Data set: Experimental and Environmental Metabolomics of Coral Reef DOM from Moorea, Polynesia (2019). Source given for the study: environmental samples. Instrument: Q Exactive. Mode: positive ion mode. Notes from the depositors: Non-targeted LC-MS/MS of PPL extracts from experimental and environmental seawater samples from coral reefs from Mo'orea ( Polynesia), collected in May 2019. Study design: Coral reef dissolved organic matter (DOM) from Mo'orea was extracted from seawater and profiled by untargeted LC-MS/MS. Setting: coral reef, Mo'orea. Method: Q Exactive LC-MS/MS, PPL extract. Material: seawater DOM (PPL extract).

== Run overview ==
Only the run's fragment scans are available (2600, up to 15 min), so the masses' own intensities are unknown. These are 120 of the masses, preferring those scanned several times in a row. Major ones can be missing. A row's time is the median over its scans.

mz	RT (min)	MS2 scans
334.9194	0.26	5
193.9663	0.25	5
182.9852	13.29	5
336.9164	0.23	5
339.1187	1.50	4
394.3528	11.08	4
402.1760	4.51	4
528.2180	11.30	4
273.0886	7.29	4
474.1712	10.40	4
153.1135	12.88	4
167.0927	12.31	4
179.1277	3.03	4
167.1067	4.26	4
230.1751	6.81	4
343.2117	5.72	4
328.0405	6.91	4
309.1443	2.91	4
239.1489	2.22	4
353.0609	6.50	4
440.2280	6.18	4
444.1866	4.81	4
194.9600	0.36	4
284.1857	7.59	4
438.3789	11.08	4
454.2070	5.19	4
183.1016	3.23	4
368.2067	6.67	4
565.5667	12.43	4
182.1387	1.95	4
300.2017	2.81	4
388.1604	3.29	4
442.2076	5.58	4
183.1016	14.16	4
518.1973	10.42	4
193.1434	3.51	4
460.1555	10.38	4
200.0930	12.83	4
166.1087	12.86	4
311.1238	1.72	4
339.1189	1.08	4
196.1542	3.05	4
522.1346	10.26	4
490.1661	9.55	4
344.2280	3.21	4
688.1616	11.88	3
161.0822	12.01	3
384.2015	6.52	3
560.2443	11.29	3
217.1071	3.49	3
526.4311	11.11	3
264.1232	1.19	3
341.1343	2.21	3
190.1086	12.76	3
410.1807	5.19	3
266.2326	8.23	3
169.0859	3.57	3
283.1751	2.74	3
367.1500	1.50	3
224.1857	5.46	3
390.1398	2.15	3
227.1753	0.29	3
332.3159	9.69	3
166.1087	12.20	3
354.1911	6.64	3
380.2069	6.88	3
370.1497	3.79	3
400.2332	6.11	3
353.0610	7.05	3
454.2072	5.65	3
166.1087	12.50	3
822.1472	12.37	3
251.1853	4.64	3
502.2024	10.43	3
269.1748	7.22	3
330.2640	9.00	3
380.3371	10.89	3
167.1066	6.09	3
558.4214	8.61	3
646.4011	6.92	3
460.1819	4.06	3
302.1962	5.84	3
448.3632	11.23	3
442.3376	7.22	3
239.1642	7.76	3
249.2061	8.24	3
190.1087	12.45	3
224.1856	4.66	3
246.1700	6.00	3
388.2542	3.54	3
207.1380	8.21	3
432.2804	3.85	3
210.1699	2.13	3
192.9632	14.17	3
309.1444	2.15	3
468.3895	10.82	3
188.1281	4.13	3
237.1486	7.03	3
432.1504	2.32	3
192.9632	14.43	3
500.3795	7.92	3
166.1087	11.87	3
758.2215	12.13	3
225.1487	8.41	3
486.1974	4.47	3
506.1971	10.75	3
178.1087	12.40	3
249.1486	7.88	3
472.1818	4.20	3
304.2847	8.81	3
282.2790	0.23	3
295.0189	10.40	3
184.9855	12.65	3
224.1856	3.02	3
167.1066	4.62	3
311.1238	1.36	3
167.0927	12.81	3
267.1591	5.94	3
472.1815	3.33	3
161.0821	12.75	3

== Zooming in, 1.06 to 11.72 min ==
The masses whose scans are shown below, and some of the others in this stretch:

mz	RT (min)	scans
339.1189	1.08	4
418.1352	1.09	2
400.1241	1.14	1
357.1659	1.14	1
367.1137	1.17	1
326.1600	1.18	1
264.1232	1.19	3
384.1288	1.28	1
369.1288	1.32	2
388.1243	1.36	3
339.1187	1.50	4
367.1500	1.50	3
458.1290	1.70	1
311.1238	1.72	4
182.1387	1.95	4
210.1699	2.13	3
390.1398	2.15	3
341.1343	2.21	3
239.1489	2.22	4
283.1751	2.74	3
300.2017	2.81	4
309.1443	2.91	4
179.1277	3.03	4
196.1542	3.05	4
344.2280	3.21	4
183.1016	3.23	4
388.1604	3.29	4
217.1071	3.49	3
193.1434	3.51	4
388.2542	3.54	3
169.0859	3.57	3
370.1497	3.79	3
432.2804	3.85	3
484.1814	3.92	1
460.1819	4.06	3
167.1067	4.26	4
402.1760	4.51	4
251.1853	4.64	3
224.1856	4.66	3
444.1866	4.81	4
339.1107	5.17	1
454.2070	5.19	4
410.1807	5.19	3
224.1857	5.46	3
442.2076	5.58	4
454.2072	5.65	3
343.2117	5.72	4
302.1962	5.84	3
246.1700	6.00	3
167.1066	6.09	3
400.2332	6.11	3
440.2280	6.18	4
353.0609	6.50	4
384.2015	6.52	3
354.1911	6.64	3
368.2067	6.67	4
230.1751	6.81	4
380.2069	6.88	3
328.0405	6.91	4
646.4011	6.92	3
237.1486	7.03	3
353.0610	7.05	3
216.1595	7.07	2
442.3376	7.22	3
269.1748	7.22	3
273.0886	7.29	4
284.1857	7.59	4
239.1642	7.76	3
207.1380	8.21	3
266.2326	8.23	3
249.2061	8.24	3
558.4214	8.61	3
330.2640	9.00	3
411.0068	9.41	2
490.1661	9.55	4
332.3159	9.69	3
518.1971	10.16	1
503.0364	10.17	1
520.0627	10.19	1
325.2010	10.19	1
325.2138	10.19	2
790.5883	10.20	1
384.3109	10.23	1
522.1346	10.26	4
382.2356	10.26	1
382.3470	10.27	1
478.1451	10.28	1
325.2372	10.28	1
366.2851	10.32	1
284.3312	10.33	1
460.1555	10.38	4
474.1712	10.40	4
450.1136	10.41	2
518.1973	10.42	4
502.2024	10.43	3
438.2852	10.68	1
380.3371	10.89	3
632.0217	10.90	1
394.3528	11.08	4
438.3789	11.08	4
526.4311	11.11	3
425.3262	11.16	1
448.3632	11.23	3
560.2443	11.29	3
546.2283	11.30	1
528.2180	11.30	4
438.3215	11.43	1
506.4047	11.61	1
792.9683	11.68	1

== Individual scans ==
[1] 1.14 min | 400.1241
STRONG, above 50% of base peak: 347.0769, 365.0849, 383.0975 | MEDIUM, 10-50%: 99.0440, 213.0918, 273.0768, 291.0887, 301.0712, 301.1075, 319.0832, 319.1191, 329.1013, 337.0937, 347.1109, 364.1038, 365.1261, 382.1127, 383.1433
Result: Tentative composition C17H22NO10+. Estimated probability 0.85.
Peak assignments:
  m/z 383.0975 C17H19O10+ loss of NH3
  m/z 382.1127 C17H20NO9+ loss of H2O
  m/z 364.1038 C17H18NO8+ loss of 2 H2O
  m/z 347.0769 C17H15O8+ loss of 2 H2O + NH3
  m/z 301.0712 C16H13O6+
  m/z 273.0768 C15H13O5+
  m/z 213.0918 C14H13O2+ loss of C3H9NO8
  m/z 99.0440 C5H7O2+

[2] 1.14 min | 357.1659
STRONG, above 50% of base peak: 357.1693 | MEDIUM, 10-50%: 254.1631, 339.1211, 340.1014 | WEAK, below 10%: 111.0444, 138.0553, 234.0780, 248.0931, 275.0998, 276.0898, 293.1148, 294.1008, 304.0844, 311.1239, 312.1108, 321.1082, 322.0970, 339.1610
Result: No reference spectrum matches. No formula scored well. Neutral losses: C2H6O to 311.1239. Low-mass fragments fit 138.0553 C7H8NO2+, 111.0444 C6H7O2+.

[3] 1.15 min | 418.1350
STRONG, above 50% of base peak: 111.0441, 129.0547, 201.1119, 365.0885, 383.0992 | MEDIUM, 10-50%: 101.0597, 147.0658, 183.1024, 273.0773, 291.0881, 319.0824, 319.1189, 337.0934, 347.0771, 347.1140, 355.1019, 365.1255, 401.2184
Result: Ion C17H24NO11+, likely [M+NH4]+ of C17H20O11; structure open.

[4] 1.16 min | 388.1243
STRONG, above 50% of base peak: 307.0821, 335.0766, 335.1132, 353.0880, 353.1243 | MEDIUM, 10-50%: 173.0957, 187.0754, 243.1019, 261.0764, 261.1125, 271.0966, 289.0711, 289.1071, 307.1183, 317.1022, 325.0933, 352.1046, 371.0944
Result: Ion C16H22NO10+, likely [M+NH4]+ of C16H18O10; structure open. Estimated probability 0.92.
Peak assignments:
  m/z 335.0766 C16H15O8+ loss of 2 H2O + NH3
  m/z 307.0821 C15H15O7+
  m/z 289.0711 C15H13O6+
  m/z 261.1125 C15H17O4+ loss of CH5NO6
  m/z 261.0764 C14H13O5+
  m/z 243.1019 C15H15O3+
  m/z 187.0754 C12H11O2+
  m/z 173.0957 C12H13O+

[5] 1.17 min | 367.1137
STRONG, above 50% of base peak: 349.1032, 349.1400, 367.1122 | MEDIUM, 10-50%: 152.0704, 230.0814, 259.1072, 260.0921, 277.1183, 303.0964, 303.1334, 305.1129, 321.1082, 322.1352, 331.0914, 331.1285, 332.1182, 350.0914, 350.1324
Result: Ion formula C16H19N2O8+; adduct and structure open.

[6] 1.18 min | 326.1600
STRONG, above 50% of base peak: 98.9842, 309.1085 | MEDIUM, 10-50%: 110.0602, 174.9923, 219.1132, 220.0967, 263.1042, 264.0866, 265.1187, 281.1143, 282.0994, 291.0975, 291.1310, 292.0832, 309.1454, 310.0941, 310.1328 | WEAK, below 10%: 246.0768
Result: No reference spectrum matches. No formula scored well. Low-mass fragments fit 110.0602 C6H8NO+.

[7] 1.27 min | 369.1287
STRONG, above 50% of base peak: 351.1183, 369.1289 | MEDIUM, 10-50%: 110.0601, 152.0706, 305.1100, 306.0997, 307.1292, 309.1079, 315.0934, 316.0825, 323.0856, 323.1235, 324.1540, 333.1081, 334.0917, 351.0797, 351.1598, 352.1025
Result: Ion C16H21N2O8+, likely [M+H]+ of C16H20N2O8; structure open. A better scan would help confirm this. Estimated probability 0.81.
Peak assignments:
  m/z 369.1289 precursor
  m/z 352.1025 C16H18NO8+ loss of NH3
  m/z 351.1183 C16H19N2O7+ loss of H2O
  m/z 334.0917 C16H16NO7+ loss of H2O + NH3
  m/z 333.1081 C16H17N2O6+ loss of 2 H2O
  m/z 323.1235 C15H19N2O6+ loss of CH2O2
  m/z 316.0825 C16H14NO6+ loss of 2 H2O + NH3
  m/z 309.1079 C14H17N2O6+ loss of C2H4O2
  m/z 307.1292 C15H19N2O5+ loss of CH2O3
  m/z 305.1100 C12H19NO8+•
  m/z 152.0706 C8H10NO2+
  m/z 110.0601 C6H8NO+

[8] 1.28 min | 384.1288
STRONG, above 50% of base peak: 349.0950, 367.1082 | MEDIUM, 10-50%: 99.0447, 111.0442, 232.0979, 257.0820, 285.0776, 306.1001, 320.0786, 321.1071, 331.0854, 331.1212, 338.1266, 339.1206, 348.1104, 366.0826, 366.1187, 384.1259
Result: Tentative composition C17H22NO9+. A better scan would help confirm this.

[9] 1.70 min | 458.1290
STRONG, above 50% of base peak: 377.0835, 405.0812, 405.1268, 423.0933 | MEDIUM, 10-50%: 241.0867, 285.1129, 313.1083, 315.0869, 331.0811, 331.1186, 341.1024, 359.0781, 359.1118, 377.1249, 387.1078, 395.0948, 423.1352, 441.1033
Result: Level 4: C19H15F3N9O2+.
Peak assignments:
  m/z 441.1033 C19H12F3N8O2+ loss of NH3
  m/z 423.1352 C19H15F2N9O+•
  m/z 423.0933 C19H10F3N8O+ loss of H2O + NH3
  m/z 405.0812 C19H8F3N8+ loss of 2 H2O + NH3
  m/z 395.0948 C18H11F2N7O2+•
  m/z 313.1083 C14H12FN7O+•

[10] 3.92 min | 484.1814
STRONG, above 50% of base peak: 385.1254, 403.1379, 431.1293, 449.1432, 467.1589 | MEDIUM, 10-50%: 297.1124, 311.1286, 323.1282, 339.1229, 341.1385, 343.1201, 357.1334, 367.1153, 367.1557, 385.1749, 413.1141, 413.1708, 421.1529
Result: Ion formula C22H30NO11+; adduct and structure open. Estimated probability 0.91.
Peak assignments:
  m/z 449.1432 C22H25O10+ loss of H2O + NH3
  m/z 403.1379 C21H23O8+
  m/z 357.1334 C20H21O6+
  m/z 341.1385 C20H21O5+
  m/z 339.1229 C20H19O5+
  m/z 323.1282 C20H19O4+
  m/z 311.1286 C19H19O4+

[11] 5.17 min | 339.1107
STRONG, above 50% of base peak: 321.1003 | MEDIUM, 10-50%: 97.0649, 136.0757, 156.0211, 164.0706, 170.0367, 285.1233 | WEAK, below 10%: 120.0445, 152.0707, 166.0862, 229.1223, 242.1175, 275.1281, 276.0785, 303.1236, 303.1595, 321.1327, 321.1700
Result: Ion C16H20ClN2O4+, likely [M+H]+ of C16H19ClN2O4; structure open. Estimated probability 0.97.
Peak assignments:
  m/z 321.1003 C16H18ClN2O3+ loss of H2O
  m/z 285.1233 C16H17N2O3+
  m/z 276.0785 C15H15ClNO2+ loss of CH5NO2
  m/z 275.1281 C16H19O4+ loss of HClN2
  m/z 242.1175 C15H16NO2+ loss of CH4ClNO2
  m/z 229.1223 C15H17O2+ loss of CH3ClN2O2
  m/z 170.0367 C8H9ClNO+ loss of C8H11NO3
  m/z 166.0862 C9H12NO2+ loss of C7H8ClNO2
  m/z 164.0706 C9H10NO2+ loss of C7H10ClNO2
  m/z 156.0211 C7H7ClNO+ loss of C9H13NO3
  m/z 152.0707 C8H10NO2+ loss of C8H10ClNO2
  m/z 136.0757 C8H10NO+
  m/z 120.0445 C7H6NO+
  m/z 97.0649 C6H9O+

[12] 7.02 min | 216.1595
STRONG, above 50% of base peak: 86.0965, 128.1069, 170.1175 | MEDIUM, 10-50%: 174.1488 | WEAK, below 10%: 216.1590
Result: Ethyl 3-(N-butylacetamido)propionate, CCCCN(CCC(=O)OCC)C(C)=O; C11H21NO3, [M+H]+. No standard was run. Estimated probability 0.96. Likely class: Carboxylic acids and derivatives.
Possible structures for C11H21NO3 [M+H]+ (probability):
  Ethyl 3-(N-butylacetamido)propionate, CCCCN(CCC(=O)OCC)C(C)=O (96%)
  not listed (4%)
Peak assignments:
  m/z 216.1590 precursor
  m/z 174.1488 C9H20NO2+ loss of C2H2O
  m/z 170.1175 C9H16NO2+ loss of C2H6O
  m/z 128.1069 C7H14NO+ (piece *CN(CCCC)C(C)=O)
  m/z 86.0965 C5H12N+ loss of C6H10O3

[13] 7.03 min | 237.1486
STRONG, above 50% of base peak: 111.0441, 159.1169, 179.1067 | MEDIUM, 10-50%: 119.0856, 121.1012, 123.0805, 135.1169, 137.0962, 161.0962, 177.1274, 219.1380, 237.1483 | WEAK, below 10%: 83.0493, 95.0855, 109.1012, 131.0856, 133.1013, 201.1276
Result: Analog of 7-methylidene-10-oxo-4-propan-2-ylundec-5-enoic acid (C=C(C=CC(CCC(=O)O)C(C)C)CCC(C)=O); mass difference -16.0313, -CH4. Likely C14H20O3, observed as [M+H]+. The formula is firmer than the structure.
Peak assignments:
  m/z 237.1483 precursor
  m/z 219.1380 C14H19O2+ loss of H2O
  m/z 201.1276 C14H17O+ loss of 2 H2O
  m/z 179.1067 C11H15O2+ loss of C3H6O
  m/z 177.1274 C12H17O+ loss of C2H4O2
  m/z 161.0962 C11H13O+ loss of C3H8O2
  m/z 159.1169 C12H15+ loss of C2H6O3
  m/z 137.0962 C9H13O+ loss of C5H8O2
  m/z 135.1169 C10H15+ loss of C4H6O3
  m/z 133.1013 C10H13+ loss of C4H8O3
  m/z 131.0856 C10H11+ loss of C4H10O3
  m/z 123.0805 C8H11O+ loss of C6H10O2
  m/z 121.1012 C9H13+ loss of C5H8O3
  m/z 119.0856 C9H11+ loss of C5H10O3
  m/z 111.0441 C6H7O2+ loss of C8H14O
  m/z 109.1012 C8H13+ loss of C6H8O3
  m/z 95.0855 C7H11+ loss of C7H10O3

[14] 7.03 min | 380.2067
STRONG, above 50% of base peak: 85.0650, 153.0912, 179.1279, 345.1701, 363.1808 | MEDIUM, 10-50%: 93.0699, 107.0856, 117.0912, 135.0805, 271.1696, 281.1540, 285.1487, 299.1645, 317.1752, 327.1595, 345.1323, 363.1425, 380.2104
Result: Ion C20H30NO6+, likely [M+NH4]+ of C20H26O6; structure open. Estimated probability 0.99.
Peak assignments:
  m/z 380.2104 precursor
  m/z 363.1808 C20H27O6+ loss of NH3
  m/z 345.1701 C20H25O5+ loss of H2O + NH3
  m/z 327.1595 C20H23O4+ loss of 2 H2O + NH3
  m/z 317.1752 C19H25O4+ loss of CH5NO2
  m/z 299.1645 C19H23O3+
  m/z 285.1487 C18H21O3+
  m/z 281.1540 C19H21O2+
  m/z 271.1696 C18H23O2+ loss of C2H7NO4
  m/z 179.1279 C8H19O4+
  m/z 153.0912 C9H13O2+
  m/z 135.0805 C9H11O+
  m/z 117.0912 C6H13O2+
  m/z 107.0856 C8H11+
  m/z 93.0699 C7H9+
  m/z 85.0650 C5H9O+

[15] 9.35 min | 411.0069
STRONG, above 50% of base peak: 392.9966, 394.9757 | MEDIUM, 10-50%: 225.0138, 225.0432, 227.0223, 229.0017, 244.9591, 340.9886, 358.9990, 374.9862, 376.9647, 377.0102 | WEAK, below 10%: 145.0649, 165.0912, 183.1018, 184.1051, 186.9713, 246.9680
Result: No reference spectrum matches. No formula scored well. Neutral losses: H2O to 392.9966, 2 H2O to 374.9862. Low-mass fragments fit 165.0912 C10H13O2+.

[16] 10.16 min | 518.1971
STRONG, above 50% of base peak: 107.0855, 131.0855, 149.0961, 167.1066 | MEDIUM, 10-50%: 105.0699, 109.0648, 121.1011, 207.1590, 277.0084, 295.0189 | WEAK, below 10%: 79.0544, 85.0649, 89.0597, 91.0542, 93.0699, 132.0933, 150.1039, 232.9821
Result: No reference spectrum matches. No formula scored well. Low-mass fragments fit 167.1066 C10H15O2+, 149.0961 C10H13O+, 131.0855 C10H11+, 121.1011 C9H13+, 109.0648 C7H9O+, 107.0855 C8H11+, 105.0699 C8H9+, 93.0699 C7H9+, 91.0542 C7H7+, 89.0597 C4H9O2+, 85.0649 C5H9O+, 79.0544 C6H7+.

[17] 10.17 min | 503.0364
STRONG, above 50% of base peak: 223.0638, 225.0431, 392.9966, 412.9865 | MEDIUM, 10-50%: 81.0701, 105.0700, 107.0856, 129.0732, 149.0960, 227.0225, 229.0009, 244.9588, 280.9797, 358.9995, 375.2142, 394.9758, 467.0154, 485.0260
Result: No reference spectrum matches. No formula scored well. Neutral losses: H2O to 485.0260, 2 H2O to 467.0154. Low-mass fragments fit 149.0960 C10H13O+, 107.0856 C8H11+, 105.0700 C8H9+, 81.0701 C6H9+.

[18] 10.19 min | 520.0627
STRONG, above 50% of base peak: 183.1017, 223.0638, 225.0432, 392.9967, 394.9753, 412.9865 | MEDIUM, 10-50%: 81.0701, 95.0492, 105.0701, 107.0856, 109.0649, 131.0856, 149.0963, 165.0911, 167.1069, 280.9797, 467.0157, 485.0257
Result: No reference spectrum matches. No formula scored well. Neutral losses: H2O + NH3 to 485.0257. Low-mass fragments fit 167.1069 C10H15O2+, 165.0911 C10H13O2+, 149.0963 C10H13O+, 131.0856 C10H11+, 109.0649 C7H9O+, 107.0856 C8H11+, 105.0701 C8H9+, 95.0492 C6H7O+, 81.0701 C6H9+.

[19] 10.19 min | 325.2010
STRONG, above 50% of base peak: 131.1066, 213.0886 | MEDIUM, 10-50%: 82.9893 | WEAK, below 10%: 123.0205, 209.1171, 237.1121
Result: Ion C18H29O5+, likely [M+H]+ of C18H28O5; structure open. A better scan would help confirm this. Estimated probability 0.84.
Peak assignments:
  m/z 237.1121 C13H17O4+ loss of C5H12O
  m/z 209.1171 C12H17O3+ loss of C6H12O2
  m/z 131.1066 C7H15O2+ loss of C11H14O3

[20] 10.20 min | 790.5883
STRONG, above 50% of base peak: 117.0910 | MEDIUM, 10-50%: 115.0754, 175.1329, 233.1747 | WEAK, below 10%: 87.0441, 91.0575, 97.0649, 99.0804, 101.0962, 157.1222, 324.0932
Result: Likely CC(O)COC(C)COC(C)COC(C)COC(C)COC(C)COC(C)COC(C)COC(C)COC(C)COC(C)COC(C)COC(C)CO (C39H80O14, [M+NH4]+). Estimated probability 0.76. Likely class: Organooxygen compounds.
Possible structures for C39H80O14 [M+NH4]+ (probability):
  CC(O)COC(C)COC(C)COC(C)COC(C)COC(C)COC(C)COC(C)COC(C)COC(C)COC(C)COC(C)COC(C)CO (76%)
  not listed (24%)
Peak assignments:
  m/z 324.0932 C11H18NO10+
  m/z 233.1747 C12H25O4+
  m/z 175.1329 C9H19O3+
  m/z 117.0910 C6H13O2+
  m/z 115.0754 C6H11O2+
  m/z 101.0962 C6H13O+
  m/z 99.0804 C6H11O+
  m/z 97.0649 C6H9O+

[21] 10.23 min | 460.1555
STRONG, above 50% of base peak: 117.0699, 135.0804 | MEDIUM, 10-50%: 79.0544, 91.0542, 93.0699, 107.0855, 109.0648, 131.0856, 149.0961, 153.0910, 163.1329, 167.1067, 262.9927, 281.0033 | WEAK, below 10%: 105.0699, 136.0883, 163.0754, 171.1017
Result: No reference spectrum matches. Formula candidates: C18H26N3O11+, score 0.17. Low-mass fragments fit 171.1017 C9H15O3+, 167.1067 C10H15O2+, 163.1329 C8H19O3+, 153.0910 C9H13O2+, 149.0961 C10H13O+, 135.0804 C9H11O+, 131.0856 C10H11+, 117.0699 C9H9+, 109.0648 C7H9O+, 107.0855 C8H11+, 105.0699 C8H9+, 93.0699 C7H9+, 91.0542 C7H7+, 79.0544 C6H7+.

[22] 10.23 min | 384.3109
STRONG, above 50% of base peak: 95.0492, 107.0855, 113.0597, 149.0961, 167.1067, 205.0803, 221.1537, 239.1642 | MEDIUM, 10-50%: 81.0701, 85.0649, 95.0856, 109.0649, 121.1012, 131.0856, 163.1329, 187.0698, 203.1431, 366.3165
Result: Tentative composition C22H42NO4+. Another ion of the same compound would help confirm this. Estimated probability 0.86.
Peak assignments:
  m/z 239.1642 C14H23O3+ loss of C8H19NO
  m/z 203.1431 C14H19O+
  m/z 167.1067 C10H15O2+
  m/z 163.1329 C8H19O3+
  m/z 149.0961 C10H13O+
  m/z 131.0856 C10H11+
  m/z 121.1012 C9H13+
  m/z 113.0597 C6H9O2+
  m/z 109.0649 C7H9O+
  m/z 107.0855 C8H11+
  m/z 95.0856 C7H11+
  m/z 95.0492 C6H7O+
  m/z 85.0649 C5H9O+
  m/z 81.0701 C6H9+

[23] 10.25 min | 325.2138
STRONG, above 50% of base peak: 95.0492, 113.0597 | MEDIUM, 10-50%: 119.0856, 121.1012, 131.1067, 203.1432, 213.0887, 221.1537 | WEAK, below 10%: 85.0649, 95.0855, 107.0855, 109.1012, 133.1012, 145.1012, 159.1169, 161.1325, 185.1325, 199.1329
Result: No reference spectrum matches. Formula candidates: C15H34O5P+, score 0.11. Low-mass fragments fit 161.1325 C12H17+, 159.1169 C12H15+, 145.1012 C11H13+, 131.1067 C7H15O2+, 121.1012 C9H13+, 119.0856 C9H11+, 113.0597 C6H9O2+, 109.1012 C8H13+, 95.0492 C6H7O+.

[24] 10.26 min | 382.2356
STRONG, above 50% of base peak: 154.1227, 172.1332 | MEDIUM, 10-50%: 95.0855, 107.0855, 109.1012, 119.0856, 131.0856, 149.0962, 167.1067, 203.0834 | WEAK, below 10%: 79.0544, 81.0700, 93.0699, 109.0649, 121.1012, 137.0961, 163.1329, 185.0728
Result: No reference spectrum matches. No formula scored well. Low-mass fragments fit 172.1332 C9H18NO2+, 167.1067 C10H15O2+, 163.1329 C8H19O3+, 154.1227 C9H16NO+, 149.0962 C10H13O+, 137.0961 C9H13O+, 131.0856 C10H11+, 121.1012 C9H13+, 119.0856 C9H11+, 109.1012 C8H13+, 109.0649 C7H9O+, 107.0855 C8H11+, 95.0855 C7H11+, 93.0699 C7H9+, 81.0700 C6H9+, 79.0544 C6H7+.

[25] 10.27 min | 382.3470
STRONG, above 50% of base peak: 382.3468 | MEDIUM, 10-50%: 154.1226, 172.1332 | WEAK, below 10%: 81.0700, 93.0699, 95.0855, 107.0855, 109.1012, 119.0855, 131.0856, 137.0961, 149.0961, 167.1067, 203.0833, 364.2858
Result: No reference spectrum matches. No formula scored well. Low-mass fragments fit 172.1332 C9H18NO2+, 167.1067 C10H15O2+, 154.1226 C9H16NO+, 149.0961 C10H13O+, 119.0855 C9H11+, 109.1012 C8H13+, 107.0855 C8H11+, 95.0855 C7H11+.

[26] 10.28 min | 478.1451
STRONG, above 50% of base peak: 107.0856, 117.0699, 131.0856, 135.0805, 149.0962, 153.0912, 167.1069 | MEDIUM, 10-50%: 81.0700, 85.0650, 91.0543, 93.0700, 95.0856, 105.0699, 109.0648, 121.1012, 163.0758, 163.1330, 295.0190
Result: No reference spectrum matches. Formula candidates: C21H24N3O10+, score 0.14. Low-mass fragments fit 167.1069 C10H15O2+, 163.1330 C8H19O3+, 153.0912 C9H13O2+, 149.0962 C10H13O+, 135.0805 C9H11O+, 131.0856 C10H11+, 121.1012 C9H13+, 117.0699 C9H9+, 109.0648 C7H9O+, 107.0856 C8H11+, 105.0699 C8H9+, 95.0856 C7H11+, 93.0700 C7H9+, 91.0543 C7H7+, 85.0650 C5H9O+, 81.0700 C6H9+.

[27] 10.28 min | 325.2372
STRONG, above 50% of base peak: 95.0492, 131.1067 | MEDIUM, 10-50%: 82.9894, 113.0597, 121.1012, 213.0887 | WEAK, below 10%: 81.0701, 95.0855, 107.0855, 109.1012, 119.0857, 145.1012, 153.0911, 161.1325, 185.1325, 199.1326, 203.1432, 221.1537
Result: Ion C19H33O4+, likely [M+H]+ of C19H32O4; structure open. Estimated probability 0.84.
Peak assignments:
  m/z 221.1537 C14H21O2+ loss of C5H12O2
  m/z 199.1326 C11H19O3+ loss of C8H14O
  m/z 161.1325 C12H17+ loss of C7H16O4
  m/z 153.0911 C9H13O2+ loss of C10H20O2
  m/z 145.1012 C11H13+
  m/z 131.1067 C7H15O2+ loss of C12H18O2
  m/z 121.1012 C9H13+
  m/z 119.0857 C9H11+
  m/z 113.0597 C6H9O2+
  m/z 109.1012 C8H13+
  m/z 107.0855 C8H11+
  m/z 95.0855 C7H11+
  m/z 95.0492 C6H7O+
  m/z 81.0701 C6H9+

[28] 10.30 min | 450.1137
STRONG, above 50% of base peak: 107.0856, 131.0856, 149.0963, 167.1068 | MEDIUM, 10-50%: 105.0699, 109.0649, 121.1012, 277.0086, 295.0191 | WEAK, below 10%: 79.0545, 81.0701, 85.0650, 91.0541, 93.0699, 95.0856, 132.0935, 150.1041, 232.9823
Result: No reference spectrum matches. Formula candidates: C15H26NNaO11P+, score 0.18; C19H20N3O10+, score 0.13. Low-mass fragments fit 167.1068 C10H15O2+, 149.0963 C10H13O+, 131.0856 C10H11+, 121.1012 C9H13+, 109.0649 C7H9O+, 107.0856 C8H11+, 105.0699 C8H9+, 93.0699 C7H9+, 91.0541 C7H7+, 85.0650 C5H9O+, 79.0545 C6H7+.

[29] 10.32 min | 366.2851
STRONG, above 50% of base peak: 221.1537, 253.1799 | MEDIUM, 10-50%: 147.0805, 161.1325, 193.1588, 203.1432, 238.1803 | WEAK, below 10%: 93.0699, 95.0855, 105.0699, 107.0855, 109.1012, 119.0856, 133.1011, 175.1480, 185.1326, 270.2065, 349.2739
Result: Tentative composition C18H40NO6+. A better scan would help confirm this. Estimated probability 0.73.
Peak assignments:
  m/z 270.2065 C15H28NO3+
  m/z 253.1799 C15H25O3+
  m/z 193.1588 C13H21O+
  m/z 185.1326 C14H17+
  m/z 175.1480 C13H19+
  m/z 161.1325 C12H17+
  m/z 147.0805 C10H11O+
  m/z 133.1011 C10H13+
  m/z 119.0856 C9H11+
  m/z 109.1012 C8H13+
  m/z 107.0855 C8H11+
  m/z 105.0699 C8H9+
  m/z 95.0855 C7H11+
  m/z 93.0699 C7H9+

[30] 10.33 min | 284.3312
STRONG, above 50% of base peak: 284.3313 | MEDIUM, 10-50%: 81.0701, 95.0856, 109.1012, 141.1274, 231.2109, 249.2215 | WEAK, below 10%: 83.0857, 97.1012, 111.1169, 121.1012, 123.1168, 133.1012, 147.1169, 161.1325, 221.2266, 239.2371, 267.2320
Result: Tentative composition C19H42N+. A better scan would help confirm this.

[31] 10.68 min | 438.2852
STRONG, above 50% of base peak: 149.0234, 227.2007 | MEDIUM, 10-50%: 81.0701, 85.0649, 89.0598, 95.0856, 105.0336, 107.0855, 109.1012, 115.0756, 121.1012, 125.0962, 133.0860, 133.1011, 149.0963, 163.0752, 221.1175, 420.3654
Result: Ion C24H40NO6+, likely [M+NH4]+ of C24H36O6; structure open. Estimated probability 0.94.
Peak assignments:
  m/z 227.2007 C14H27O2+
  m/z 221.1175 C13H17O3+
  m/z 163.0752 C10H11O2+
  m/z 149.0963 C10H13O+
  m/z 149.0234 C8H5O3+
  m/z 133.1011 C10H13+
  m/z 125.0962 C8H13O+
  m/z 121.1012 C9H13+
  m/z 115.0756 C6H11O2+
  m/z 109.1012 C8H13+
  m/z 107.0855 C8H11+
  m/z 105.0336 C7H5O+
  m/z 95.0856 C7H11+
  m/z 85.0649 C5H9O+
  m/z 81.0701 C6H9+

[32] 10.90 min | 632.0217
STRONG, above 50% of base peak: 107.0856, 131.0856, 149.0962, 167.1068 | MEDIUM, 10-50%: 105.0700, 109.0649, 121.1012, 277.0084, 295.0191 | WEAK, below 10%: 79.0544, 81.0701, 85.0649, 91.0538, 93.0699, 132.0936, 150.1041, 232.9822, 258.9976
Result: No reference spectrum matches. No formula scored well. Low-mass fragments fit 167.1068 C10H15O2+, 149.0962 C10H13O+, 131.0856 C10H11+, 121.1012 C9H13+, 109.0649 C7H9O+, 107.0856 C8H11+, 105.0700 C8H9+, 93.0699 C7H9+, 91.0538 C7H7+, 85.0649 C5H9O+, 79.0544 C6H7+.

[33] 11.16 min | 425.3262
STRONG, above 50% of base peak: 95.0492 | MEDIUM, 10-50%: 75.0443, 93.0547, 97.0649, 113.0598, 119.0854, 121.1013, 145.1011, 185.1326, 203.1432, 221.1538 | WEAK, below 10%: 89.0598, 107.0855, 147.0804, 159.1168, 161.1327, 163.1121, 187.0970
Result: Tentative composition C25H45O5+. Estimated probability 0.88.
Peak assignments:
  m/z 221.1538 C14H21O2+
  m/z 203.1432 C14H19O+
  m/z 187.0970 C9H15O4+
  m/z 185.1326 C14H17+
  m/z 163.1121 C11H15O+
  m/z 161.1327 C12H17+
  m/z 159.1168 C12H15+
  m/z 147.0804 C10H11O+
  m/z 145.1011 C11H13+
  m/z 121.1013 C9H13+
  m/z 119.0854 C9H11+
  m/z 113.0598 C6H9O2+
  m/z 107.0855 C8H11+
  m/z 97.0649 C6H9O+
  m/z 95.0492 C6H7O+
  m/z 93.0547 C3H9O3+
  m/z 75.0443 C3H7O2+

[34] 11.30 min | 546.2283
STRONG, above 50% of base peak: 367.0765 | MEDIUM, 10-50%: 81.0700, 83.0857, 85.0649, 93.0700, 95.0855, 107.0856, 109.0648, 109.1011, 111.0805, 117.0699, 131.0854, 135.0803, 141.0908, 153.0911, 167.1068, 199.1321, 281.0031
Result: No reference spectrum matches. No formula scored well. Low-mass fragments fit 167.1068 C10H15O2+, 153.0911 C9H13O2+, 141.0908 C8H13O2+, 135.0803 C9H11O+, 131.0854 C10H11+, 117.0699 C9H9+, 111.0805 C7H11O+, 109.1011 C8H13+, 109.0648 C7H9O+, 107.0856 C8H11+, 95.0855 C7H11+, 93.0700 C7H9+, 85.0649 C5H9O+, 83.0857 C6H11+, 81.0700 C6H9+.

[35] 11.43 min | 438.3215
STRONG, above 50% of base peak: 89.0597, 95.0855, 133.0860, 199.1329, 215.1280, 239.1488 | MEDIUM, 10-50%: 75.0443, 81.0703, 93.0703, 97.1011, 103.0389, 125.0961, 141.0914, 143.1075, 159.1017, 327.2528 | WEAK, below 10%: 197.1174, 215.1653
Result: Tentative composition C25H44NO5+. This spectrum alone may not be enough to confirm it. Estimated probability 0.51.
Peak assignments:
  m/z 327.2528 C19H35O4+ loss of C6H9NO
  m/z 215.1280 C11H19O4+
  m/z 199.1329 C11H19O3+
  m/z 197.1174 C11H17O3+
  m/z 159.1017 C8H15O3+
  m/z 143.1075 C8H15O2+
  m/z 141.0914 C8H13O2+
  m/z 125.0961 C8H13O+
  m/z 103.0389 C4H7O3+
  m/z 97.1011 C7H13+
  m/z 95.0855 C7H11+
  m/z 93.0703 C7H9+
  m/z 81.0703 C6H9+
  m/z 75.0443 C3H7O2+

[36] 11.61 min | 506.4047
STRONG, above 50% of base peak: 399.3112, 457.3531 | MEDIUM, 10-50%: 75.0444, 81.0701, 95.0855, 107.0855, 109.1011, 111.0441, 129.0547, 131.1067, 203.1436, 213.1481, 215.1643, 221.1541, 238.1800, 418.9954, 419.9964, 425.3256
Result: Ion C27H56NO7+, likely [M+NH4]+ of C27H52O7; structure open. Estimated probability 0.92.
Peak assignments:
  m/z 457.3531 C26H49O6+
  m/z 425.3256 C25H45O5+
  m/z 238.1800 C14H24NO2+
  m/z 221.1541 C14H21O2+
  m/z 215.1643 C12H23O3+
  m/z 213.1481 C12H21O3+
  m/z 203.1436 C14H19O+
  m/z 131.1067 C7H15O2+
  m/z 129.0547 C6H9O3+
  m/z 111.0441 C6H7O2+
  m/z 109.1011 C8H13+
  m/z 107.0855 C8H11+
  m/z 95.0855 C7H11+
  m/z 81.0701 C6H9+
  m/z 75.0444 C3H7O2+

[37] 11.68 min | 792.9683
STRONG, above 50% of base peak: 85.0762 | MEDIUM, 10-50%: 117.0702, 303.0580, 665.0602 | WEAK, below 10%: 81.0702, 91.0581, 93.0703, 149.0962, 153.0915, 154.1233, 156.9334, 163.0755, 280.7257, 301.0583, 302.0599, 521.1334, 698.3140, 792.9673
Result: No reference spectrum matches. No formula scored well. Low-mass fragments fit 153.0915 C9H13O2+, 149.0962 C10H13O+, 117.0702 C9H9+, 93.0703 C7H9+, 85.0762 C4H9N2+, 81.0702 C6H9+.

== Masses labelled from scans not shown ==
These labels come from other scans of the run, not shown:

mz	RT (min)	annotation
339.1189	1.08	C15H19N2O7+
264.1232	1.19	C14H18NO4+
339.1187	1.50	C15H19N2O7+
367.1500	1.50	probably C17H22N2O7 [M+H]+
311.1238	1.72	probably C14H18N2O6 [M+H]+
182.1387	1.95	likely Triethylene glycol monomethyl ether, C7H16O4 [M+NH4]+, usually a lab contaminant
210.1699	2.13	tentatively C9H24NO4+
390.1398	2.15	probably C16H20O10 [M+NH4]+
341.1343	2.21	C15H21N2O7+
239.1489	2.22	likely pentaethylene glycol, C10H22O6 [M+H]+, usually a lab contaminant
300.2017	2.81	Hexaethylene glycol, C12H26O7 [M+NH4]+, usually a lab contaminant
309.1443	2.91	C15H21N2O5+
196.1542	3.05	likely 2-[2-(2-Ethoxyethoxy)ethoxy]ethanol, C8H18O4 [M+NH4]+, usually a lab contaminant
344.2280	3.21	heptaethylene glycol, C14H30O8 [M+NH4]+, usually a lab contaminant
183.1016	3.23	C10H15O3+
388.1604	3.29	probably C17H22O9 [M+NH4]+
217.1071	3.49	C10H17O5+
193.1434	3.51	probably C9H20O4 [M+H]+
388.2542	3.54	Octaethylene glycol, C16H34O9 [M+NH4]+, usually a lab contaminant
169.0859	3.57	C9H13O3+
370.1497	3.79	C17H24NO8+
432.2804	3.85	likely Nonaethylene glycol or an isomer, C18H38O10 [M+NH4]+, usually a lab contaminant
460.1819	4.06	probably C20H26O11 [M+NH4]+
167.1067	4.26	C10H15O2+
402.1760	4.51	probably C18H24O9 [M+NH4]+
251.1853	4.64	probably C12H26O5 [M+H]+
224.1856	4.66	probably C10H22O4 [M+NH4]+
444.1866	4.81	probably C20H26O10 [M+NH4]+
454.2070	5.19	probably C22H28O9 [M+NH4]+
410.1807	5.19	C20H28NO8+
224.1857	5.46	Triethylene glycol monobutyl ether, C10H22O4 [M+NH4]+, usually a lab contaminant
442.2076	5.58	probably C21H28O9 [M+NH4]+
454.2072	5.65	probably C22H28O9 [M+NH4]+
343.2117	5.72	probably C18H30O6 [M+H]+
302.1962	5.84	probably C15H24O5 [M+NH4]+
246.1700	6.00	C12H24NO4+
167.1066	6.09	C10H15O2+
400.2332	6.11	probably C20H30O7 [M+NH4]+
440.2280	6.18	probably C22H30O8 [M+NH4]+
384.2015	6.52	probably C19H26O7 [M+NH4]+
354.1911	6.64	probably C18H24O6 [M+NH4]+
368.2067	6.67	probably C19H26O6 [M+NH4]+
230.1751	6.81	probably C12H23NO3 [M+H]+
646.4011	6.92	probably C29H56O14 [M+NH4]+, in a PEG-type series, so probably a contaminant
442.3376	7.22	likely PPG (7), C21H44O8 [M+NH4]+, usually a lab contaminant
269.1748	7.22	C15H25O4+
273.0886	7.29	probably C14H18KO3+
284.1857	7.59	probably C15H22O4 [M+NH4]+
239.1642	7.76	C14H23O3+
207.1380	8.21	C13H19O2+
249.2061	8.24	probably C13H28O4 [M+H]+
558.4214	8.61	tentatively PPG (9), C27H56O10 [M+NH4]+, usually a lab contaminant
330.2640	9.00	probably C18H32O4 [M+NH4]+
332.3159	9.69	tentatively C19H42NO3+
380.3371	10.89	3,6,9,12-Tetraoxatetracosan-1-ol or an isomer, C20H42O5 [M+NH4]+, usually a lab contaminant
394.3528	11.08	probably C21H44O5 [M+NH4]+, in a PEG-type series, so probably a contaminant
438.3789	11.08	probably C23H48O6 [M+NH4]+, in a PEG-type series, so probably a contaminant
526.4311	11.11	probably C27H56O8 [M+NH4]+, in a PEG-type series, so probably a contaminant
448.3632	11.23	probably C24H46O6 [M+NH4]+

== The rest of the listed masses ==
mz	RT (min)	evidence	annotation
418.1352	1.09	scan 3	probably C17H20O11 [M+NH4]+
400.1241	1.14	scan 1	tentatively C17H22NO10+
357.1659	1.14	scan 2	unassigned
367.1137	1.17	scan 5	probably C16H19N2O8+
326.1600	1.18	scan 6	unassigned
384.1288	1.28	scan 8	tentatively C17H22NO9+
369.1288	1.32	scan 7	probably C16H20N2O8 [M+H]+
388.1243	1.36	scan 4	probably C16H18O10 [M+NH4]+
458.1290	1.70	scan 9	C19H15F3N9O2+
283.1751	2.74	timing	probably [M+H]+ of the molecule that gives 300.2017 (Hexaethylene glycol), usually a lab contaminant
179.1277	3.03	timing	probably [M+H]+ of the molecule that gives 196.1542 (likely 2-[2-(2-Ethoxyethoxy)ethoxy]ethanol), usually a lab contaminant
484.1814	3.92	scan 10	C22H30NO11+
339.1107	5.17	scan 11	probably C16H19ClN2O4 [M+H]+
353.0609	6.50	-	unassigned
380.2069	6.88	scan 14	probably C20H26O6 [M+NH4]+
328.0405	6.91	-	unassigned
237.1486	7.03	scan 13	probably C14H20O3 [M+H]+
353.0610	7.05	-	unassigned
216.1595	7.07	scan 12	Ethyl 3-(N-butylacetamido)propionate, C11H21NO3 [M+H]+
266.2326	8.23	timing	probably [M+NH4]+ of the molecule that gives 249.2061 (C13H28O4)
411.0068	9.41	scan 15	unassigned
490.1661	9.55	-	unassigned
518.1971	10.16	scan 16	unassigned
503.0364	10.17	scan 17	unassigned
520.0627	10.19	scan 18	unassigned
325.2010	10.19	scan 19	probably C18H28O5 [M+H]+
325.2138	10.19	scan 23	unassigned
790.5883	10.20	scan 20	likely CC(O)COC(C)COC(C)COC(C)COC(C)COC(C)COC(C)COC(C)COC(C)COC(C)COC(C)COC(C)COC(C)CO, C39H80O14 [M+NH4]+, usually a lab contaminant
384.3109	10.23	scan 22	tentatively C22H42NO4+
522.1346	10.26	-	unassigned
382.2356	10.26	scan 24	unassigned
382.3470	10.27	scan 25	unassigned
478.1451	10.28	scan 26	unassigned
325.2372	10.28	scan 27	probably C19H32O4 [M+H]+
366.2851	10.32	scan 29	tentatively C18H40NO6+
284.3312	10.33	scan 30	tentatively C19H42N+
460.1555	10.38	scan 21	unassigned
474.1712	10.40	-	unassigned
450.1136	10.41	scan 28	unassigned
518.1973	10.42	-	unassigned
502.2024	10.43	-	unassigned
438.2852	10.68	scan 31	probably C24H36O6 [M+NH4]+
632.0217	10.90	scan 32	unassigned
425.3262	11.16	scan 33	tentatively C25H45O5+
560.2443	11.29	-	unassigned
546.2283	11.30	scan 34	unassigned
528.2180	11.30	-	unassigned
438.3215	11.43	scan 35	tentatively C25H44NO5+
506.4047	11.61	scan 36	probably C27H52O7 [M+NH4]+
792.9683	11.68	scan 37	unassigned

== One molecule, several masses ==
- At 2.81 min, 2 masses probably come from one molecule, Hexaethylene glycol (C12H26O7), usually a lab contaminant: 300.2017 [M+NH4]+ and 283.1751 [M+H]+.
- At 3.05 min, 2 masses probably come from one molecule, likely 2-[2-(2-Ethoxyethoxy)ethoxy]ethanol (C8H18O4), usually a lab contaminant: 196.1542 [M+NH4]+ and 179.1277 [M+H]+.
- At 8.24 min, 2 masses probably come from one molecule, C13H28O4: 249.2061 [M+H]+ and 266.2326 [M+NH4]+.